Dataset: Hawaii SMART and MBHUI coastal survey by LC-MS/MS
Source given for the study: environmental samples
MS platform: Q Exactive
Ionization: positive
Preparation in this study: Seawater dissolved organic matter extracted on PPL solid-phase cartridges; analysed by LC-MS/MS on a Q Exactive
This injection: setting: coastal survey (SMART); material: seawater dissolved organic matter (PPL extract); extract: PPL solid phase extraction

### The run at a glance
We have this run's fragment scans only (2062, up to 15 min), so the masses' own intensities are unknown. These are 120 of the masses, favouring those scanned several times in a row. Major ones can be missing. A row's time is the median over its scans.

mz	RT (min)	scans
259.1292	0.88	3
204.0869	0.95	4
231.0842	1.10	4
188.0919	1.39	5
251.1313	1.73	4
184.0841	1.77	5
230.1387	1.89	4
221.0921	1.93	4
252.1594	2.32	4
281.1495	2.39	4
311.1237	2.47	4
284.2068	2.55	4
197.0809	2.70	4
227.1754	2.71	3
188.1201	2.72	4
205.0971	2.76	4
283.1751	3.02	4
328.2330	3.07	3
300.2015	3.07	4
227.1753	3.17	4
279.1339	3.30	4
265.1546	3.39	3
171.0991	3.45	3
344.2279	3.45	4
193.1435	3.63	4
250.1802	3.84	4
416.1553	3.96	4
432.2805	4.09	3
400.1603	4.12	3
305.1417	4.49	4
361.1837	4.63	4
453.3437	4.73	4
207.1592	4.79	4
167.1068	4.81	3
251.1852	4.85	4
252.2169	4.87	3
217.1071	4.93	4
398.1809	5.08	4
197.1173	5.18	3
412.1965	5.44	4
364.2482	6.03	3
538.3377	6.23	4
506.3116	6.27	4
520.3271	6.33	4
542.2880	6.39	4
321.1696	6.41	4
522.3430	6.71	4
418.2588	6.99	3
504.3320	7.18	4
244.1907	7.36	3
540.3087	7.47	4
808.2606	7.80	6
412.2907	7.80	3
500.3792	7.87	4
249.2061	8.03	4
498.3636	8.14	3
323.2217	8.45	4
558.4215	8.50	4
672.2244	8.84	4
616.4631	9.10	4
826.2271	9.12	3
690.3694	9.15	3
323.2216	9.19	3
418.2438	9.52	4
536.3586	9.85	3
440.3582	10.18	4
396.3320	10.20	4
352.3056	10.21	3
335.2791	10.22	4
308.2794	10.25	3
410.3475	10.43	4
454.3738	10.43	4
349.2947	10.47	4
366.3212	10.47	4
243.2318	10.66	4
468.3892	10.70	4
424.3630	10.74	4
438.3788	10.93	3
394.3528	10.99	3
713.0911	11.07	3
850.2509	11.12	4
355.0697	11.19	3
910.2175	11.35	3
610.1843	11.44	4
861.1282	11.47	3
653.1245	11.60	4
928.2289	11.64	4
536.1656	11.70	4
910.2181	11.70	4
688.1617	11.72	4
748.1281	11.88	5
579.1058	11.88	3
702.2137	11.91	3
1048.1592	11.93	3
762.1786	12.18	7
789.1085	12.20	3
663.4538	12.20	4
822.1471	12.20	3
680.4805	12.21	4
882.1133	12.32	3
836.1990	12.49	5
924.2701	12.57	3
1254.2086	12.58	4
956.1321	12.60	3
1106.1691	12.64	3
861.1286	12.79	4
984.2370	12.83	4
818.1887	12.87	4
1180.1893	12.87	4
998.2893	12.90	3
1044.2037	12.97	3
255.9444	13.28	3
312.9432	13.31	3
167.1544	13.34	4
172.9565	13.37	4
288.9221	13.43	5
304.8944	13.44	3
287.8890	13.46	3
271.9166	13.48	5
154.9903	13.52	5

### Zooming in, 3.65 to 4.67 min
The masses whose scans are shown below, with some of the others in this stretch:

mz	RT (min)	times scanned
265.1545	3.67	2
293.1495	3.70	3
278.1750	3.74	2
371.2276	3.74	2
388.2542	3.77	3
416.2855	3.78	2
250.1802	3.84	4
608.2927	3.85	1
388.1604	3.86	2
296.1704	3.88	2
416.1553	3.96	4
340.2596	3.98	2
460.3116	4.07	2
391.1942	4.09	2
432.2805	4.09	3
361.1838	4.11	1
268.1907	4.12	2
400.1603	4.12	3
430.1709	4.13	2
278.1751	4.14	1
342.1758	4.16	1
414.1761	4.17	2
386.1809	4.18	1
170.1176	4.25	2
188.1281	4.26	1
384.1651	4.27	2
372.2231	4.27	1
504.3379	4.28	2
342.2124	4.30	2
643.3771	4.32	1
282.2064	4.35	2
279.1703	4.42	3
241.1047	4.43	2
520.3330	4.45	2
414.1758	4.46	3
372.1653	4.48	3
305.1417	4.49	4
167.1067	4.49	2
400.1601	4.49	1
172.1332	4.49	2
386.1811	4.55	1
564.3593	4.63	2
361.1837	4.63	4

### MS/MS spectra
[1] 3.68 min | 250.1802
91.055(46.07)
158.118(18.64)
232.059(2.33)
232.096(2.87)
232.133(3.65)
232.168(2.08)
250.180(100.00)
Ion C15H24NO2+, likely [M+H]+ of C15H23NO2; structure open. This scan alone may not settle the call. Estimated probability 0.81.
Annotated peaks:
91.055: C7H7+ (loss of C8H17NO2)
158.118: C8H16NO2+ (loss of C7H8)
250.180: C15H24NO2+ precursor
Possible structures for C15H23NO2 [M+H]+ (probability):
6-(1-phenylpropan-2-ylamino)hexanoic acid, CC(Cc1ccccc1)NCCCCCC(=O)O, p=0.47
4-methyl-2-(1-phenylpropan-2-ylamino)pentanoic acid, CC(C)CC(NC(C)Cc1ccccc1)C(=O)O, p=0.04
not listed, p=0.49

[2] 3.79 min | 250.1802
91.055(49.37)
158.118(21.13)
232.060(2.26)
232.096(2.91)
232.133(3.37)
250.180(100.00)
Ion C15H24NO2+, likely [M]+ of C15H24NO2; structure open. Estimated probability 0.89.
Annotated peaks:
91.055: C7H7+ (loss of C8H17NO2)
158.118: C8H16NO2+ (loss of C7H8)
250.180: C15H24NO2+ precursor
Possible structures (probability):
C[N+](C)(CCCCCC(=O)O)Cc1ccccc1 as [M]+ (in silico), p=0.21
8-(benzylamino)octanoic acid, O=C(O)CCCCCCCNCc1ccccc1 as [M+H]+, p=0.03
not listed, p=0.76

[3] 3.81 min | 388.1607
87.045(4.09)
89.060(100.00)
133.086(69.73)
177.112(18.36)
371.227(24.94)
Ion C17H26NO9+, likely [M+NH4]+ of C17H22O9; structure open. Estimated probability 0.87.
Annotated peaks:
87.045: C4H7O2+
89.060: C4H9O2+
133.086: C6H13O3+
177.112: C8H17O4+

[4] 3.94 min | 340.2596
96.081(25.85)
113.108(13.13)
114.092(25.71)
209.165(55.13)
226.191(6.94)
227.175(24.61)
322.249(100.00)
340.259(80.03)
[M+H]+ of C18H33N3O3, probably O=C1CCCCCNC(=O)CCCCCNC(=O)CCCCCN1. Estimated probability 0.75.
Annotated peaks:
96.081: C6H10N+
113.108: C6H13N2+
114.092: C6H12NO+
209.165: C12H21N2O+ (loss of C6H13NO2)
226.191: C12H24N3O+ (loss of C6H10O2)
227.175: C12H23N2O2+ (loss of C6H11NO)
322.249: C18H32N3O2+ (loss of H2O)
340.259: C18H34N3O3+ precursor
Possible structures for C18H33N3O3 [M+H]+ (probability):
O=C1CCCCCNC(=O)CCCCCNC(=O)CCCCCN1, p=0.75
not listed, p=0.25

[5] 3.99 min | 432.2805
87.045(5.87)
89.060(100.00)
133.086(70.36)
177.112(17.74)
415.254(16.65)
[M+NH4]+ of C18H38O10, probably Nonaethylene glycol, OCCOCCOCCOCCOCCOCCOCCOCCOCCO. Estimated probability 0.88.
Annotated peaks:
87.045: C4H7O2+
89.060: C4H9O2+ (piece *CCOCCO)
133.086: C6H13O3+ (piece *CCOCCOCCO)
177.112: C8H17O4+ (piece *CCOCCOCCOCCO)
415.254: C18H39O10+ (loss of NH3)
Possible structures for C18H38O10 [M+NH4]+ (probability):
Nonaethylene glycol, OCCOCCOCCOCCOCCOCCOCCOCCOCCO, p=0.88
not listed, p=0.12

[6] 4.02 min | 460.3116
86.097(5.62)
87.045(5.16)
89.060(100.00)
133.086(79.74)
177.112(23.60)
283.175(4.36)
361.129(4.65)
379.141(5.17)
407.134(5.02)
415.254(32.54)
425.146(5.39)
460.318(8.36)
[M+NH4]+ of C20H42O10; best candidate, uncertain: PEG-10EO, CCOCCOCCOCCOCCOCCOCCOCCOCCOCCO. Estimated probability 0.53. Class: Organooxygen compounds.
Annotated peaks:
87.045: C4H7O2+
89.060: C4H9O2+
133.086: C6H13O3+
177.112: C8H17O4+
283.175: C12H27O7+ (loss of C8H19NO3)
415.254: C18H39O10+ (loss of C2H7N)
460.318: C20H46NO10+ precursor
Possible structures for C20H42O10 [M+NH4]+ (probability):
PEG-10EO, CCOCCOCCOCCOCCOCCOCCOCCOCCOCCO, p=0.53
not listed, p=0.47

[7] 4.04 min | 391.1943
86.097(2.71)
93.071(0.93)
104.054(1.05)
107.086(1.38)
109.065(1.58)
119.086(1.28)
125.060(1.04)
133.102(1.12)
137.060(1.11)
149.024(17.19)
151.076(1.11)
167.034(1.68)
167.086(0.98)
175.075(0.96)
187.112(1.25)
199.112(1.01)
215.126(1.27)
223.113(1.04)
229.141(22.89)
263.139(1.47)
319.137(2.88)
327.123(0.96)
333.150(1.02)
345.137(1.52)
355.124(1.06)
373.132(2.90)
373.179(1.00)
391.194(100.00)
Mass differences fit C6H10O5 to 229.141. Low-mass fragments fit 119.086 C9H11+, 109.065 C7H9O+, 107.086 C8H11+, 86.097 C5H12N+. No formula scored well. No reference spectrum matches.

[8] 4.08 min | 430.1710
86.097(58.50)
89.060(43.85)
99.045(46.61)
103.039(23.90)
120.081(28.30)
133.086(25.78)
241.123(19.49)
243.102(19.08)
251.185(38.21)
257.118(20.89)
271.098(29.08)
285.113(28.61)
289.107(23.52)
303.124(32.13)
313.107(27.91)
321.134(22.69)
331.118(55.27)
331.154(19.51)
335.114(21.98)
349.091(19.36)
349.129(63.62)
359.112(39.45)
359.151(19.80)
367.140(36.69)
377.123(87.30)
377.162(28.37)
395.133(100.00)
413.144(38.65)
Ion formula C19H28NO10+; adduct and structure open. Estimated probability 1.00.
Annotated peaks:
89.060: C4H9O2+
99.045: C5H7O2+
103.039: C4H7O3+
133.086: C6H13O3+
241.123: C16H17O2+
257.118: C16H17O3+
271.098: C16H15O4+
285.113: C17H17O4+
303.124: C17H19O5+
321.134: C17H21O6+ (loss of C2H7NO4)
331.118: C18H19O6+
335.114: C17H19O7+
349.129: C18H21O7+
367.140: C18H23O8+ (loss of CH5NO2)
377.123: C19H21O8+ (loss of 2 H2O + NH3)

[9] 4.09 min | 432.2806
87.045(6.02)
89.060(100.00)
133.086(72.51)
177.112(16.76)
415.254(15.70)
[M+NH4]+ of C18H38O10, probably Nonaethylene glycol, OCCOCCOCCOCCOCCOCCOCCOCCOCCO. Estimated probability 0.88. Class: Organooxygen compounds.
Annotated peaks:
87.045: C4H7O2+
89.060: C4H9O2+ (piece *CCOCCO)
133.086: C6H13O3+ (piece *CCOCCOCCO)
177.112: C8H17O4+ (piece *CCOCCOCCOCCO)
415.254: C18H39O10+ (loss of NH3)
Possible structures for C18H38O10 [M+NH4]+ (probability):
Nonaethylene glycol, OCCOCCOCCOCCOCCOCCOCCOCCOCCO, p=0.88
not listed, p=0.12

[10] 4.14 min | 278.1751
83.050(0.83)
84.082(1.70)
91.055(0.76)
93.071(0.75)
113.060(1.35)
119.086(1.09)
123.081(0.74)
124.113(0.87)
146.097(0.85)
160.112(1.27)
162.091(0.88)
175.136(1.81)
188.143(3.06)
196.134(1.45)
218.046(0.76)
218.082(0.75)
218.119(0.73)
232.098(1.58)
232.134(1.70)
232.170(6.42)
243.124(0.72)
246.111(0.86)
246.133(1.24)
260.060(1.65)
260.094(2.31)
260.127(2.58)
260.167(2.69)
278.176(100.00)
Ion C16H24NO3+, likely [M+H]+ of C16H23NO3; structure open. Estimated probability 0.80.
Annotated peaks:
83.050: C5H7O+ (loss of C11H17NO2)
84.082: C5H10N+ (loss of C11H14O3)
91.055: C7H7+ (loss of C9H17NO3)
93.071: C7H9+ (loss of C9H15NO3)
113.060: C6H9O2+ (loss of C10H15NO)
119.086: C9H11+ (loss of C7H13NO3)
123.081: C8H11O+ (loss of C8H13NO2)
124.113: C8H14N+ (loss of C8H10O3)
146.097: C10H12N+ (loss of C6H12O3)
160.112: C11H14N+ (loss of C5H10O3)
162.091: C10H12NO+ (loss of C6H12O2)
175.136: C12H17N+•
188.143: C13H18N+ (loss of C3H6O3)
196.134: C11H18NO2+ (loss of C5H6O)
218.119: C13H16NO2+ (loss of C3H8O)
232.134: C14H18NO2+ (loss of C2H6O)
232.170: C15H22NO+ (loss of CH2O2)
278.176: C16H24NO3+ precursor

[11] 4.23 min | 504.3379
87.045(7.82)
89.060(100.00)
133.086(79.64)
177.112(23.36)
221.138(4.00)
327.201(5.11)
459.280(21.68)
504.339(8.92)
[M+NH4]+ of C22H46O11; best candidate, uncertain: CCOCCOCCOCCOCCOCCOCCOCCOCCOCCOCCO. Estimated probability 0.63. Class: Organooxygen compounds.
Annotated peaks:
87.045: C4H7O2+
89.060: C4H9O2+
133.086: C6H13O3+
177.112: C8H17O4+
221.138: C10H21O5+
459.280: C20H43O11+ (loss of C2H7N)
504.339: C22H50NO11+ precursor
Possible structures for C22H46O11 [M+NH4]+ (probability):
CCOCCOCCOCCOCCOCCOCCOCCOCCOCCOCCO, p=0.63
OCCOCCOCCOCCOCCCCOCCOCCOCCOCCOCCO, p=0.03
not listed, p=0.34

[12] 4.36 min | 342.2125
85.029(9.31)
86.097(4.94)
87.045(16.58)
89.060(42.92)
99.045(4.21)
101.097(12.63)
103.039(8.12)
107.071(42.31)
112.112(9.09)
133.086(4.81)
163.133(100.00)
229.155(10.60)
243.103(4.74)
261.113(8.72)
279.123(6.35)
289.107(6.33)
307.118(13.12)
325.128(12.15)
Tentatively CCCCOCCOCCOC1OC(CO)C(O)C(O)C1O or a related isomer (C14H28O8, [M+NH4]+). Estimated probability 0.50.
Annotated peaks:
85.029: C4H5O2+
87.045: C4H7O2+
89.060: C4H9O2+
99.045: C5H7O2+
101.097: C6H13O+
103.039: C4H7O3+
107.071: C4H11O3+
133.086: C6H13O3+
163.133: C8H19O3+ (loss of C6H13NO5)
Possible structures for C14H28O8 [M+NH4]+ (probability):
CCCCOCCOCCOC1OC(CO)C(O)C(O)C1O, p=0.43
not listed, p=0.57

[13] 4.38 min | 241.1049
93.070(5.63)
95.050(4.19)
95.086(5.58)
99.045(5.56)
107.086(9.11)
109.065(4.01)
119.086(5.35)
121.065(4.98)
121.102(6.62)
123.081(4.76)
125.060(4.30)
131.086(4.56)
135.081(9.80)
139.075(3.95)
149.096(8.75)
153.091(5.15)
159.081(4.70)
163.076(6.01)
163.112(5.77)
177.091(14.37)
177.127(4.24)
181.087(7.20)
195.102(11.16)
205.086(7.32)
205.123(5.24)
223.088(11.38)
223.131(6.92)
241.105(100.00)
Low-mass fragments fit 131.086 C10H11+, 99.045 C5H7O2+, 95.086 C7H11+. No formula scored well. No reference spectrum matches.

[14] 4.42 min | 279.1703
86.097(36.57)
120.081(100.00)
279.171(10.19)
Tentatively H-Phe-Leu-OH, CC(C)CC(NC(=O)C(N)Cc1ccccc1)C(=O)O or a related isomer (C15H22N2O3, [M+H]+). Estimated probability 0.55.
Annotated peaks:
86.097: C5H12N+ (loss of C10H11NO3)
120.081: C8H10N+ (loss of C7H13NO3)
279.171: C15H23N2O3+ precursor

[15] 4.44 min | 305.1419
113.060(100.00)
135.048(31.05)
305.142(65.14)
Tentative composition C14H25O5S+. Estimated probability 0.76.
Annotated peaks:
113.060: C6H9O2+ (loss of C8H16O3S)
135.048: C5H11O2S+ (loss of C9H14O3)
305.142: C14H25O5S+ precursor

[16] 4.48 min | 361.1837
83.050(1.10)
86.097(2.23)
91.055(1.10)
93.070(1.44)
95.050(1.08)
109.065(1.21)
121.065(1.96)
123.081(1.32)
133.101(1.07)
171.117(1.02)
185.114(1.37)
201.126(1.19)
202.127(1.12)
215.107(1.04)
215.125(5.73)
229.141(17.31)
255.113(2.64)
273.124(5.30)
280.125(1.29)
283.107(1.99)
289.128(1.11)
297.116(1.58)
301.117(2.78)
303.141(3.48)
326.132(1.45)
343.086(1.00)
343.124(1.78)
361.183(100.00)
Mass differences fit C5H8O4 to 229.141. Low-mass fragments fit 171.117 C13H15+, 133.101 C10H13+, 123.081 C8H11O+, 121.065 C8H9O+, 109.065 C7H9O+, 95.050 C6H7O+, 93.070 C7H9+, 91.055 C7H7+, 86.097 C5H12N+, 83.050 C5H7O+. No formula scored well. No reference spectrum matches.

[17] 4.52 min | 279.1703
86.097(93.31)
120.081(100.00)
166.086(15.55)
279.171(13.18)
Tentatively H-Leu-Phe-OH, CC(C)CC(N)C(=O)NC(Cc1ccccc1)C(=O)O or a related isomer (C15H22N2O3, [M+H]+). Estimated probability 0.52. Class: Carboxylic acids and derivatives.
Annotated peaks:
86.097: C5H12N+ (loss of C10H11NO3)
120.081: C8H10N+ (loss of C7H13NO3)
166.086: C9H12NO2+ (loss of C6H11NO)
279.171: C15H23N2O3+ precursor

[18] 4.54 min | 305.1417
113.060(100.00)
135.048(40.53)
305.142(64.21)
Tentative composition C14H25O5S+. Estimated probability 0.76.
Annotated peaks:
113.060: C6H9O2+ (loss of C8H16O3S)
135.048: C5H11O2S+ (loss of C9H14O3)
305.142: C14H25O5S+ precursor

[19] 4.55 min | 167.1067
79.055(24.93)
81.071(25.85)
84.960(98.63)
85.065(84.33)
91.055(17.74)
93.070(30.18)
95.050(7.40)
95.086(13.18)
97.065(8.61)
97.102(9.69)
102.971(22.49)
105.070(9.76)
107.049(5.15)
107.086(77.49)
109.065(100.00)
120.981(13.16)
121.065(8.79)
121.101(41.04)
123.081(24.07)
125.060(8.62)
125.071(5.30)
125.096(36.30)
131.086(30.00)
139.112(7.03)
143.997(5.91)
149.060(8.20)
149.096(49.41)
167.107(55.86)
Ion C10H15O2+, likely [M+H]+ of C10H14O2; structure open. Estimated probability 0.83.
Annotated peaks:
79.055: C6H7+ (loss of C4H8O2)
81.071: C6H9+ (loss of C4H6O2)
85.065: C5H9O+ (loss of C5H6O)
91.055: C7H7+ (loss of C3H8O2)
93.070: C7H9+ (loss of C3H6O2)
95.050: C6H7O+ (loss of C4H8O)
95.086: C7H11+ (loss of C3H4O2)
97.065: C6H9O+ (loss of C4H6O)
97.102: C7H13+ (loss of C3H2O2)
105.070: C8H9+ (loss of C2H6O2)
107.049: C7H7O+ (loss of C3H8O)
107.086: C8H11+ (loss of C2H4O2)
109.065: C7H9O+ (loss of C3H6O)
121.065: C8H9O+ (loss of C2H6O)
121.101: C9H13+ (loss of CH2O2)
123.081: C8H11O+ (loss of C2H4O)
125.060: C7H9O2+ (loss of C3H6)
125.096: C8H13O+ (loss of C2H2O)
131.086: C10H11+ (loss of 2 H2O)
139.112: C9H15O+ (loss of CO)
149.096: C10H13O+ (loss of H2O)
167.107: C10H15O2+ precursor

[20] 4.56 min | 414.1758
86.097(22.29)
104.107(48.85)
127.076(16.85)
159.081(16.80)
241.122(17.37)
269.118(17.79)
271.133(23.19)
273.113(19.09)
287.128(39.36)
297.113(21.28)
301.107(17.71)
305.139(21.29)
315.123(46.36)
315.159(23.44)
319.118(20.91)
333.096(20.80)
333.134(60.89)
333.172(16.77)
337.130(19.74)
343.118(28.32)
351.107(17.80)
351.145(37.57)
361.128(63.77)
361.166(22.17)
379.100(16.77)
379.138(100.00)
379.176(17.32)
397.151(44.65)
Ion formula C19H28NO9+; adduct and structure open. Estimated probability 1.00.
Annotated peaks:
127.076: C7H11O2+
159.081: C11H11O+
241.122: C16H17O2+
269.118: C17H17O3+
271.133: C17H19O3+
273.113: C16H17O4+
287.128: C17H19O4+
297.113: C18H17O4+
301.107: C17H17O5+
305.139: C17H21O5+ (loss of C2H7NO4)
315.123: C18H19O5+
319.118: C17H19O6+
333.134: C18H21O6+
343.118: C19H19O6+
351.107: C17H19O8+
351.145: C18H23O7+ (loss of CH5NO2)
361.128: C19H21O7+ (loss of 2 H2O + NH3)
397.151: C19H25O9+ (loss of NH3)

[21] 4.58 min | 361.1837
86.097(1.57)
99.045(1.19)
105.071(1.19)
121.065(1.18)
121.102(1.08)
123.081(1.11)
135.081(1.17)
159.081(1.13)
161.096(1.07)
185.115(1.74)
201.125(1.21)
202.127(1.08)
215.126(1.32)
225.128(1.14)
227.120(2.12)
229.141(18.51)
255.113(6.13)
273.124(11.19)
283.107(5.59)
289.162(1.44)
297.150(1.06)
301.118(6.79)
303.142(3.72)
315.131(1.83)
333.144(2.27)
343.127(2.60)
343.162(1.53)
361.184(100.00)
Tentative composition C15H30NaO8+. This ion alone may not settle the call.

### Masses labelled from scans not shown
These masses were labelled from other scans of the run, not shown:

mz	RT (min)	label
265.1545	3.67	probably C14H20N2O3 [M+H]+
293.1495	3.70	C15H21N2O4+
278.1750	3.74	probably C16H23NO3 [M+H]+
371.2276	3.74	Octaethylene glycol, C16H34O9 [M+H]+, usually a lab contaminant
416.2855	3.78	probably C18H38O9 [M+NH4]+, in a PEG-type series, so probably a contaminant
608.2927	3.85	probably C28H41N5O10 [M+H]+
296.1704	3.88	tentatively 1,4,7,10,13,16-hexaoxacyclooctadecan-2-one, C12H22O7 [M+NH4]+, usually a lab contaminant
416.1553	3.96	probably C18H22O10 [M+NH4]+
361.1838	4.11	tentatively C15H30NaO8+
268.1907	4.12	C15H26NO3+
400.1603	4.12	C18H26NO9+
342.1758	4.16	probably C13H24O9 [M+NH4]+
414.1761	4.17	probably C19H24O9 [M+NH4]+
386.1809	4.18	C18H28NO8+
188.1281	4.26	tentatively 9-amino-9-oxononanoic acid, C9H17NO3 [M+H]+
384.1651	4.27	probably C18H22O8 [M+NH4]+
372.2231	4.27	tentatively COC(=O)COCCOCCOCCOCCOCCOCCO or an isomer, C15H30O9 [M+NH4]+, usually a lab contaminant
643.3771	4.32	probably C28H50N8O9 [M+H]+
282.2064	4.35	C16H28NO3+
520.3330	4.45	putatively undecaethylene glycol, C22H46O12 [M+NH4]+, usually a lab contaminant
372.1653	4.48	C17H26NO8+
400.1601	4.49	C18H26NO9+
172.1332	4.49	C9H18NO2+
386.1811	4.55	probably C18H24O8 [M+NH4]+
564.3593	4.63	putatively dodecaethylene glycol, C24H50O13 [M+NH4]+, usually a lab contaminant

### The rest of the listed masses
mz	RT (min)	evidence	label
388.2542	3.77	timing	probably [M+NH4]+ of the molecule that gives 371.2276 (Octaethylene glycol), usually a lab contaminant
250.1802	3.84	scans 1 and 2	probably C15H23NO2 [M+H]+
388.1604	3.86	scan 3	probably C17H22O9 [M+NH4]+
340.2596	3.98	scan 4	likely O=C1CCCCCNC(=O)CCCCCNC(=O)CCCCCN1, C18H33N3O3 [M+H]+, usually a lab contaminant
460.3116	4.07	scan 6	tentatively PEG-10EO, C20H42O10 [M+NH4]+, usually a lab contaminant
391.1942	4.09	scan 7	unknown
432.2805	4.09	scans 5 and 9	likely Nonaethylene glycol, C18H38O10 [M+NH4]+, usually a lab contaminant
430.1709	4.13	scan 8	C19H28NO10+
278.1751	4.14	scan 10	probably C16H23NO3 [M+H]+
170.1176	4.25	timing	probably [M+H-H2O]+ of the molecule that gives 188.1281 (tentatively 9-amino-9-oxononanoic acid)
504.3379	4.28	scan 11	tentatively CCOCCOCCOCCOCCOCCOCCOCCOCCOCCOCCO, C22H46O11 [M+NH4]+, usually a lab contaminant
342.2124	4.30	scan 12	tentatively CCCCOCCOCCOC1OC(CO)C(O)C(O)C1O or an isomer, C14H28O8 [M+NH4]+, usually a lab contaminant
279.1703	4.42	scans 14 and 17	tentatively H-Phe-Leu-OH or an isomer, C15H22N2O3 [M+H]+
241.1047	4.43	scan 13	unknown
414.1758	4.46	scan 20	C19H28NO9+
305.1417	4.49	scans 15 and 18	tentatively C14H25O5S+
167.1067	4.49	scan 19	probably C10H14O2 [M+H]+
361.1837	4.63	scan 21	tentatively C15H30NaO8+

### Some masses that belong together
- At 3.74 min, 2 masses probably come from one molecule, Octaethylene glycol (C16H34O9), usually a lab contaminant: 371.2276 [M+H]+ and 388.2542 [M+NH4]+.
- At 4.26 min, 2 masses probably come from one molecule, tentatively 9-amino-9-oxononanoic acid (C9H17NO3): 188.1281 [M+H]+ and 170.1176 [M+H-H2O]+.